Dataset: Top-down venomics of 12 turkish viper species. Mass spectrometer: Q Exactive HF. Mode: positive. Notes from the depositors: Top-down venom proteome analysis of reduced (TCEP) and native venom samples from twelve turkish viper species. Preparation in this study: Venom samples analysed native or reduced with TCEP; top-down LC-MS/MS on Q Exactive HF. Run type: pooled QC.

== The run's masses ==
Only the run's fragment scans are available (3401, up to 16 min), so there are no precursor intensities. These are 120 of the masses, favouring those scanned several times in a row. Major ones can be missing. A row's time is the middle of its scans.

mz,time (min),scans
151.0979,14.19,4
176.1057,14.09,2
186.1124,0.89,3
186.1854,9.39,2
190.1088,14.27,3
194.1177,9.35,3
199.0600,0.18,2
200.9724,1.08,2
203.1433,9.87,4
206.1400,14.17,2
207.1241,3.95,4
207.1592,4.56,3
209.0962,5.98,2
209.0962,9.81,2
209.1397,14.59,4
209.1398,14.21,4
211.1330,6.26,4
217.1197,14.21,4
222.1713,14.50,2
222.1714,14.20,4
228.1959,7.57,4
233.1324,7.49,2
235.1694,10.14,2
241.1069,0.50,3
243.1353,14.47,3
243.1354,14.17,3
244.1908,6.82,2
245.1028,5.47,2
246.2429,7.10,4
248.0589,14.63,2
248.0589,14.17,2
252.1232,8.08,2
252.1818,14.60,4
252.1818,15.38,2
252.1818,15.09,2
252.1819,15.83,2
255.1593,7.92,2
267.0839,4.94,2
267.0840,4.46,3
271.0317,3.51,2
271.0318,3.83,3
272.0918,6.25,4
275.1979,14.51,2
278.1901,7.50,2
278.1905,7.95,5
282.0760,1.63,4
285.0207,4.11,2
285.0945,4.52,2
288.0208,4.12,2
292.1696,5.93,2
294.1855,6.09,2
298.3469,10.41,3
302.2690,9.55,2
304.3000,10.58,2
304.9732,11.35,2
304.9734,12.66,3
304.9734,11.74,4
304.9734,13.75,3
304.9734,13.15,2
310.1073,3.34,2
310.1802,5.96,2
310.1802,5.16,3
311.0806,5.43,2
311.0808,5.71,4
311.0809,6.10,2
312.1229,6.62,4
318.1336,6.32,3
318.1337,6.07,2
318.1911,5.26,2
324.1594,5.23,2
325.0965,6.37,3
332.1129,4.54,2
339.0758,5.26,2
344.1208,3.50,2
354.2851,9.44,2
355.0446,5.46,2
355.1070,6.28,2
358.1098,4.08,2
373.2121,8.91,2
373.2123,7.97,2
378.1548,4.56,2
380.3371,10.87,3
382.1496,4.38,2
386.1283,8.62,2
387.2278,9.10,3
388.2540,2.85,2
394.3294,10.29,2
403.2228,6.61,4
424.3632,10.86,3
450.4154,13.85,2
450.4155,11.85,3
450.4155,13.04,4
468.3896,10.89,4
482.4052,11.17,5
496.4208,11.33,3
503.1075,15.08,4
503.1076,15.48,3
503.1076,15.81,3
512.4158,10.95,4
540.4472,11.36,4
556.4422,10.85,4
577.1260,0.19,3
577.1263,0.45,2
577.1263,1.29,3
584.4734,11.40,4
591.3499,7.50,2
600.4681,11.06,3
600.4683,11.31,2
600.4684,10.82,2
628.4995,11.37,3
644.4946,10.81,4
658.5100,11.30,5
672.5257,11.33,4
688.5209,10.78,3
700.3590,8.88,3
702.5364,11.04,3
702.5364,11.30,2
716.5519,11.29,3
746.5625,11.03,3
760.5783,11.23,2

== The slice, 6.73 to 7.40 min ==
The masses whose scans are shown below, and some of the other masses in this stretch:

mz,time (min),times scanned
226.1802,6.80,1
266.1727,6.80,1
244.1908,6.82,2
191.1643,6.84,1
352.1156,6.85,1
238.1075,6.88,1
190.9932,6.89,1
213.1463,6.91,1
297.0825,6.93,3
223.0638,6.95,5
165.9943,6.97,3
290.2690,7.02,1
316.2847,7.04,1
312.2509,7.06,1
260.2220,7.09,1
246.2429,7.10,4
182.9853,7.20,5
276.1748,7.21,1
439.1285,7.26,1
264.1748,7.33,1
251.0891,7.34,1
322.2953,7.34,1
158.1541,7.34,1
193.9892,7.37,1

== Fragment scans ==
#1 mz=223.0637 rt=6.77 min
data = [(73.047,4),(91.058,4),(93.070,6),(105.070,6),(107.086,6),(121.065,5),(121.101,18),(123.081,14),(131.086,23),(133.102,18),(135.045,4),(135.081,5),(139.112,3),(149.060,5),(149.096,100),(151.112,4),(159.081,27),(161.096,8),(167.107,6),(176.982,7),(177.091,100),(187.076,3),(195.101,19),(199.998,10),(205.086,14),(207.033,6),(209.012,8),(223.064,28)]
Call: Fragments with one fitting formula: 131.086 C10H11+, 107.086 C8H11+, 105.070 C8H9+, 93.070 C7H9+. No confident formula. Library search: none.

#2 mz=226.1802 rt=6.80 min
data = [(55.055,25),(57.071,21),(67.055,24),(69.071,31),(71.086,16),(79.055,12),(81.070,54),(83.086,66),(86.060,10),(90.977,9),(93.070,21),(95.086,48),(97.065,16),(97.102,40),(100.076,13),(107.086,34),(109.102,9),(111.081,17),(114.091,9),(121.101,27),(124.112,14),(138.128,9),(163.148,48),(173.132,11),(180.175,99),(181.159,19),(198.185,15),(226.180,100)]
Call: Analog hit: FA 13:1;O2 | [M+H-H2O]+ | delta -0.9840 | +HN -O. That gives C13H24NO2+. Likely change: O replaced by NH (such as acid to amide). The formula is firmer than the structure.
Peak assignments:
- 226.180 = C13H24NO2+ precursor
- 181.159 = C12H21O+ (CH3NO lost)
- 180.175 = C12H22N+ (CH2O2 lost)
- 163.148 = C12H19+ (CH5NO2 lost)
- 138.128 = C9H16N+ (C4H8O2 lost)
- 124.112 = C8H14N+
- 121.101 = C9H13+
- 114.091 = C6H12NO+
- 111.081 = C7H11O+
- 109.102 = C8H13+
- 107.086 = C8H11+
- 100.076 = C5H10NO+
- 97.102 = C7H13+
- 97.065 = C6H9O+
- 95.086 = C7H11+
- 93.070 = C7H9+
- 83.086 = C6H11+
- 81.070 = C6H9+
- 79.055 = C6H7+
- 71.086 = C5H11+
- 69.071 = C5H9+
- 67.055 = C5H7+
- 57.071 = C4H9+
- 55.055 = C4H7+

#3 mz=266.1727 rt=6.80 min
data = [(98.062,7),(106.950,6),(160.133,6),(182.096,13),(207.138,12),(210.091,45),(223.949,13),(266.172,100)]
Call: Composition C13H25NNaO3+; not identified further. This ion alone may not settle the call.

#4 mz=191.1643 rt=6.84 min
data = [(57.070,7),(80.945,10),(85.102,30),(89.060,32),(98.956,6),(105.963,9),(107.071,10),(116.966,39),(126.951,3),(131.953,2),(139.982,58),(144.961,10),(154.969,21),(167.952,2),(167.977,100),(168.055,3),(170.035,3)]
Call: Likely inorganic or metal-containing ion. (p = 0.80)

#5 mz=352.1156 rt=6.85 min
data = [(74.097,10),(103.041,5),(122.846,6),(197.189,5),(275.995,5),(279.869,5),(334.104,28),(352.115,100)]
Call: Fragments with one fitting formula: 74.097 C4H12N+. No confident formula. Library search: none.

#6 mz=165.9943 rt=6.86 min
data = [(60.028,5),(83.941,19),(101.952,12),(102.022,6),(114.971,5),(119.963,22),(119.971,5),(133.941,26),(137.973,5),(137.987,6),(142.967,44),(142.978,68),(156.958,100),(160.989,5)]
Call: Likely inorganic or metal-containing ion. (p = 0.80)

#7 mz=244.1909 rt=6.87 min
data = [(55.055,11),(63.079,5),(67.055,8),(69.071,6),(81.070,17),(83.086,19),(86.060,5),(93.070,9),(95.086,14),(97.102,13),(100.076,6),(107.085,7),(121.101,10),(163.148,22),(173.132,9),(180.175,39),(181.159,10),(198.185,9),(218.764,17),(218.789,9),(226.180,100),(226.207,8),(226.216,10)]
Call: C13H26NO3+; most likely C13H25NO3 as [M+H]+. No structure assigned. (p = 0.95). Likely class: Fatty Acyls.
Peak assignments:
- 226.180 = C13H24NO2+ (H2O lost)
- 181.159 = C12H21O+ (CH5NO2 lost)
- 180.175 = C12H22N+ (CH2O2 + H2O lost)
- 163.148 = C12H19+
- 121.101 = C9H13+
- 107.085 = C8H11+
- 100.076 = C5H10NO+
- 97.102 = C7H13+
- 95.086 = C7H11+
- 93.070 = C7H9+
- 86.060 = C4H8NO+
- 83.086 = C6H11+
- 81.070 = C6H9+
- 69.071 = C5H9+
- 67.055 = C5H7+
- 55.055 = C4H7+
Chance of each structure for C13H25NO3 [M+H]+:
- 13-amino-13-oxotridecanoic acid, NC(=O)CCCCCCCCCCCC(=O)O (in silico): 21%
- other: 79%

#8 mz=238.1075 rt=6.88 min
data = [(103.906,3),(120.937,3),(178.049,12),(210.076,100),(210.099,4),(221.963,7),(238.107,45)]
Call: C12H16NO4+; most likely C12H15NO4 as [M+H]+. No structure assigned. (p = 0.74).
Peak assignments:
- 238.107 = C12H16NO4+ precursor
- 210.076 = C10H12NO4+ (C2H4 lost)

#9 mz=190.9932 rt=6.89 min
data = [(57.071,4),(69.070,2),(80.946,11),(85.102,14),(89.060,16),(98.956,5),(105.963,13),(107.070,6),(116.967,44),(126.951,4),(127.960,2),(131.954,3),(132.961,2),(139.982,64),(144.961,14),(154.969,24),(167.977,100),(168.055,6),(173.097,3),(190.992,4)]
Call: Likely inorganic or metal-containing ion. (p = 0.80)

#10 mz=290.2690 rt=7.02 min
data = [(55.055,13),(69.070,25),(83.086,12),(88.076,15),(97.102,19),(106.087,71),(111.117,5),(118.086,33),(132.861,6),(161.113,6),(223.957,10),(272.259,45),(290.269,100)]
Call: C16H36NO3+; most likely C16H35NO3 as [M+H]+. No structure assigned. (p = 0.93).
Peak assignments:
- 290.269 = C16H36NO3+ precursor
- 272.259 = C16H34NO2+ (H2O lost)
- 118.086 = C5H12NO2+
- 111.117 = C8H15+
- 106.087 = C4H12NO2+
- 97.102 = C7H13+
- 88.076 = C4H10NO+
- 83.086 = C6H11+
- 69.070 = C5H9+
- 55.055 = C4H7+

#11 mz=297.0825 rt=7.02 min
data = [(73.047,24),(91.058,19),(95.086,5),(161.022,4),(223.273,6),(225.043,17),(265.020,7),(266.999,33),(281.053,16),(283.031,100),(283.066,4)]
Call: Probably not a sample metabolite as such: iron adduct ion, FeC10H25O4S+. (p = 0.68)

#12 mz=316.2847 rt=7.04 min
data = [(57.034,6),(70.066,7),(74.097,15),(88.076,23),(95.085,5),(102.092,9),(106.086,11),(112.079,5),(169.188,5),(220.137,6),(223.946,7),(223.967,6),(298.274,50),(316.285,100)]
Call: Composition C18H38NO3+; not identified further. (p = 0.99).
Peak assignments:
- 316.285 = C18H38NO3+ precursor
- 298.274 = C18H36NO2+ (H2O lost)
- 95.085 = C7H11+
- 57.034 = C3H5O+

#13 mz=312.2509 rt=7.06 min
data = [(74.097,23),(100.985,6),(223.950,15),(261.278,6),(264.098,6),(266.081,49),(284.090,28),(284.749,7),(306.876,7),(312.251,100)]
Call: Comes out with scan 10, and together they fit one molecule, C16H35NO3, as [M+H]+ there and [M+Na]+ here. So this ion is probably C16H35NNaO3+.

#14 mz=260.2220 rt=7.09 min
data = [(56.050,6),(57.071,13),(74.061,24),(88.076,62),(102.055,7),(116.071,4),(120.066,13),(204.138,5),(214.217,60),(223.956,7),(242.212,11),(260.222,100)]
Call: C14H30NO3+; most likely C14H29NO3 as [M+H]+. No structure assigned. (p = 0.98). Likely class: Carboxylic acids and derivatives.
Peak assignments:
- 260.222 = C14H30NO3+ precursor
- 242.212 = C14H28NO2+ (H2O lost)
- 214.217 = C13H28NO+ (CH2O2 lost)
- 120.066 = C4H10NO3+
- 116.071 = C5H10NO2+
- 102.055 = C4H8NO2+
- 88.076 = C4H10NO+
- 74.061 = C3H8NO+
- 57.071 = C4H9+
- 56.050 = C3H6N+
Chance of each structure for C14H29NO3 [M+H]+:
- CCCCCCCCCCN(CCO)CC(=O)O (in silico): 7%
- CCCCCCCCCCNC(C(=O)O)C(C)O: 4%
- other: 89%

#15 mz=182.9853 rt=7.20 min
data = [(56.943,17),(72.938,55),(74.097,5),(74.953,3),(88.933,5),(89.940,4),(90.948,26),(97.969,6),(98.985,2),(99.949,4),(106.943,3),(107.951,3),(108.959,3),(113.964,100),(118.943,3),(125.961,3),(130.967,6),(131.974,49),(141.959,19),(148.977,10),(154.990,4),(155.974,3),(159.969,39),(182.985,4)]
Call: Likely inorganic or metal-containing ion. (p = 0.80)

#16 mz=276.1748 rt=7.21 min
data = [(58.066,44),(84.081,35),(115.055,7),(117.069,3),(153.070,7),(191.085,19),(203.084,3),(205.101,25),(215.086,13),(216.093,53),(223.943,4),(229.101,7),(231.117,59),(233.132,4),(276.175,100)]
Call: C20H21N, seen as [M+H]+. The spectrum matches cyclobenzaprine, CN(C)CCC=C1c2ccccc2C=Cc2ccccc21 (MSI level 2). Class: Benzenoids / Dibenzocycloheptenes.
Peak assignments:
- 276.175 = C20H22N+ precursor
- 233.132 = C18H17+ (C2H5N lost)
- 231.117 = C18H15+ (C2H7N lost)
- 216.093 = C17H12+•
- 205.101 = C16H13+ (piece *C=C1c2ccccc2C=Cc2ccccc21)
- 191.085 = C15H11+ (C5H11N lost)
- 153.070 = C12H9+
- 117.069 = C9H9+
- 115.055 = C9H7+
- 84.081 = C5H10N+
- 58.066 = C3H8N+ dimethyliminium

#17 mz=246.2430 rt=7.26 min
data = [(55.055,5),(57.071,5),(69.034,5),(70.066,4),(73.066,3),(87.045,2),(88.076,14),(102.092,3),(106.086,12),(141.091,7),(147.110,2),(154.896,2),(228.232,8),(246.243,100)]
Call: Composition C14H32NO2+; not identified further. (p = 1.00).
Peak assignments:
- 246.243 = C14H32NO2+ precursor
- 228.232 = C14H30NO+ (H2O lost)
- 87.045 = C4H7O2+
- 73.066 = C4H9O+
- 69.034 = C4H5O+
- 57.071 = C4H9+
- 55.055 = C4H7+

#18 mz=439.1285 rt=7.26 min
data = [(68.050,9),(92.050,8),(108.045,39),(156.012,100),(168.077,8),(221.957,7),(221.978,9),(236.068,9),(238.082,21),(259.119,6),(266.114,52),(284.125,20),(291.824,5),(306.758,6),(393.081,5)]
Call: C18H23N4O7S+; most likely C18H22N4O7S as [M+H]+. No structure assigned. (p = 0.94). Likely class: Benzene and substituted derivatives.
Peak assignments:
- 284.125 = C12H18N3O5+
- 266.114 = C12H16N3O4+
- 236.068 = C10H10N3O4+
- 168.077 = C7H10N3O2+
- 156.012 = C6H6NO2S+
- 108.045 = C6H6NO+
- 92.050 = C6H6N+
- 68.050 = C4H6N+

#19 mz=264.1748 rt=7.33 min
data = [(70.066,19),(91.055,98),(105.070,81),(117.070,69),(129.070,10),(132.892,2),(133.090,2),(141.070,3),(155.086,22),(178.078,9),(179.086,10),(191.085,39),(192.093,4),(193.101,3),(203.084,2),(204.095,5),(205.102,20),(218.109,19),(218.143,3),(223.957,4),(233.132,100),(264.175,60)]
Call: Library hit: Nortriptyline; C19H21N; [M+H]+; CNCCC=C1c2ccccc2CCc2ccccc21. Compound class: Dibenzocycloheptenes.
Peak assignments:
- 264.175 = C19H22N+ precursor
- 233.132 = C18H17+ (CH5N lost)
- 218.109 = C17H14+•
- 205.102 = C16H13+ (piece *C=C1c2ccccc2CCc2ccccc21)
- 193.101 = C15H13+ (C4H9N lost)
- 191.085 = C15H11+ (C4H11N lost)
- 179.086 = C14H11+ (C5H11N lost)
- 155.086 = C12H11+
- 141.070 = C11H9+
- 129.070 = C10H9+
- 117.070 = C9H9+
- 105.070 = C8H9+
- 91.055 = C7H7+ benzyl/tropylium
- 70.066 = C4H8N+

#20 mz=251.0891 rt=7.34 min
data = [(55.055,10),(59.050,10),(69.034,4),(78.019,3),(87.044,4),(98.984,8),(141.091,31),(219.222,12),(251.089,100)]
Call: Tentative composition C11H16NaO5+. (p = 0.51).
Peak assignments:
- 251.089 = C11H16NaO5+ precursor
- 141.091 = C8H13O2+
- 87.044 = C4H7O2+
- 69.034 = C4H5O+
- 59.050 = C3H7O+
- 55.055 = C4H7+

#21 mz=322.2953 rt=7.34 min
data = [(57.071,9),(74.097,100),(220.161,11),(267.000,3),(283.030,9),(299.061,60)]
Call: Fragments with one fitting formula: 74.097 C4H12N+, 57.071 C4H9+. No confident formula. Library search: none.

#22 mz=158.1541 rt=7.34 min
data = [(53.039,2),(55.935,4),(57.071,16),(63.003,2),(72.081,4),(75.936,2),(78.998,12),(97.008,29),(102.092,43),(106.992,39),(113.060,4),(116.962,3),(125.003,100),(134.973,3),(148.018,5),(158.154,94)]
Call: C9H20NO+; most likely C9H19NO as [M+H]+. No structure assigned.

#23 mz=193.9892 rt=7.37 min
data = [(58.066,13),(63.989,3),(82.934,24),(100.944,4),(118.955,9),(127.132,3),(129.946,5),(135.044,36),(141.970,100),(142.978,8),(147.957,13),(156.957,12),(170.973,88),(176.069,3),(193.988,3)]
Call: Likely inorganic or metal-containing ion. (p = 0.80)

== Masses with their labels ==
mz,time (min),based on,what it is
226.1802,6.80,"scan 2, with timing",probably [M+H-H2O]+ of the molecule that gives 244.1908 (C13H25NO3)
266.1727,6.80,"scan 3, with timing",probably [M+Na]+ of the molecule that gives 244.1908 (C13H25NO3)
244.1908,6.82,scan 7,probably C13H25NO3 [M+H]+
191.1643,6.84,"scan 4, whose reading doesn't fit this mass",unassigned
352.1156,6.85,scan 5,unassigned
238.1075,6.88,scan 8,probably C12H15NO4 [M+H]+
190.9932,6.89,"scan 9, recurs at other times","probably an inorganic or metal-containing ion (perhaps background, or a peak's tail)"
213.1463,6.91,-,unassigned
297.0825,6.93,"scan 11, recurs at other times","probably an iron adduct ion (perhaps background, or a peak's tail)"
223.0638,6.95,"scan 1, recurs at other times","unassigned (perhaps background, or a peak's tail)"
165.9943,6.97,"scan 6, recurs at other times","probably an inorganic or metal-containing ion (perhaps background, or a peak's tail)"
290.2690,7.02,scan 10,probably C16H35NO3 [M+H]+
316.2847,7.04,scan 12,C18H38NO3+
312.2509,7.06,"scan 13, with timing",probably [M+Na]+ of the molecule that gives 290.2690 (C16H35NO3)
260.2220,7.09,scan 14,probably C14H29NO3 [M+H]+
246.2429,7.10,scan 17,C14H32NO2+
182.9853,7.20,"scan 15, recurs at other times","probably an inorganic or metal-containing ion (perhaps background, or a peak's tail)"
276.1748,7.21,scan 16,"putatively cyclobenzaprine, C20H21N [M+H]+"
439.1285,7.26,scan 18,probably C18H22N4O7S [M+H]+
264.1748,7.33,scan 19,"putatively Nortriptyline, C19H21N [M+H]+"
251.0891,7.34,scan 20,tentatively C11H16NaO5+
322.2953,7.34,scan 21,unassigned
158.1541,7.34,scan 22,probably C9H19NO [M+H]+
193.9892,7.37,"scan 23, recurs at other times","probably an inorganic or metal-containing ion (perhaps background, or a peak's tail)"

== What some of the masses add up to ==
- At 6.82 min, 3 masses probably come from one molecule, C13H25NO3: 244.1908 [M+H]+, 266.1727 [M+Na]+ and 226.1802 [M+H-H2O]+.
- At 7.02 min, 2 masses probably come from one molecule, C16H35NO3: 290.2690 [M+H]+ and 312.2509 [M+Na]+.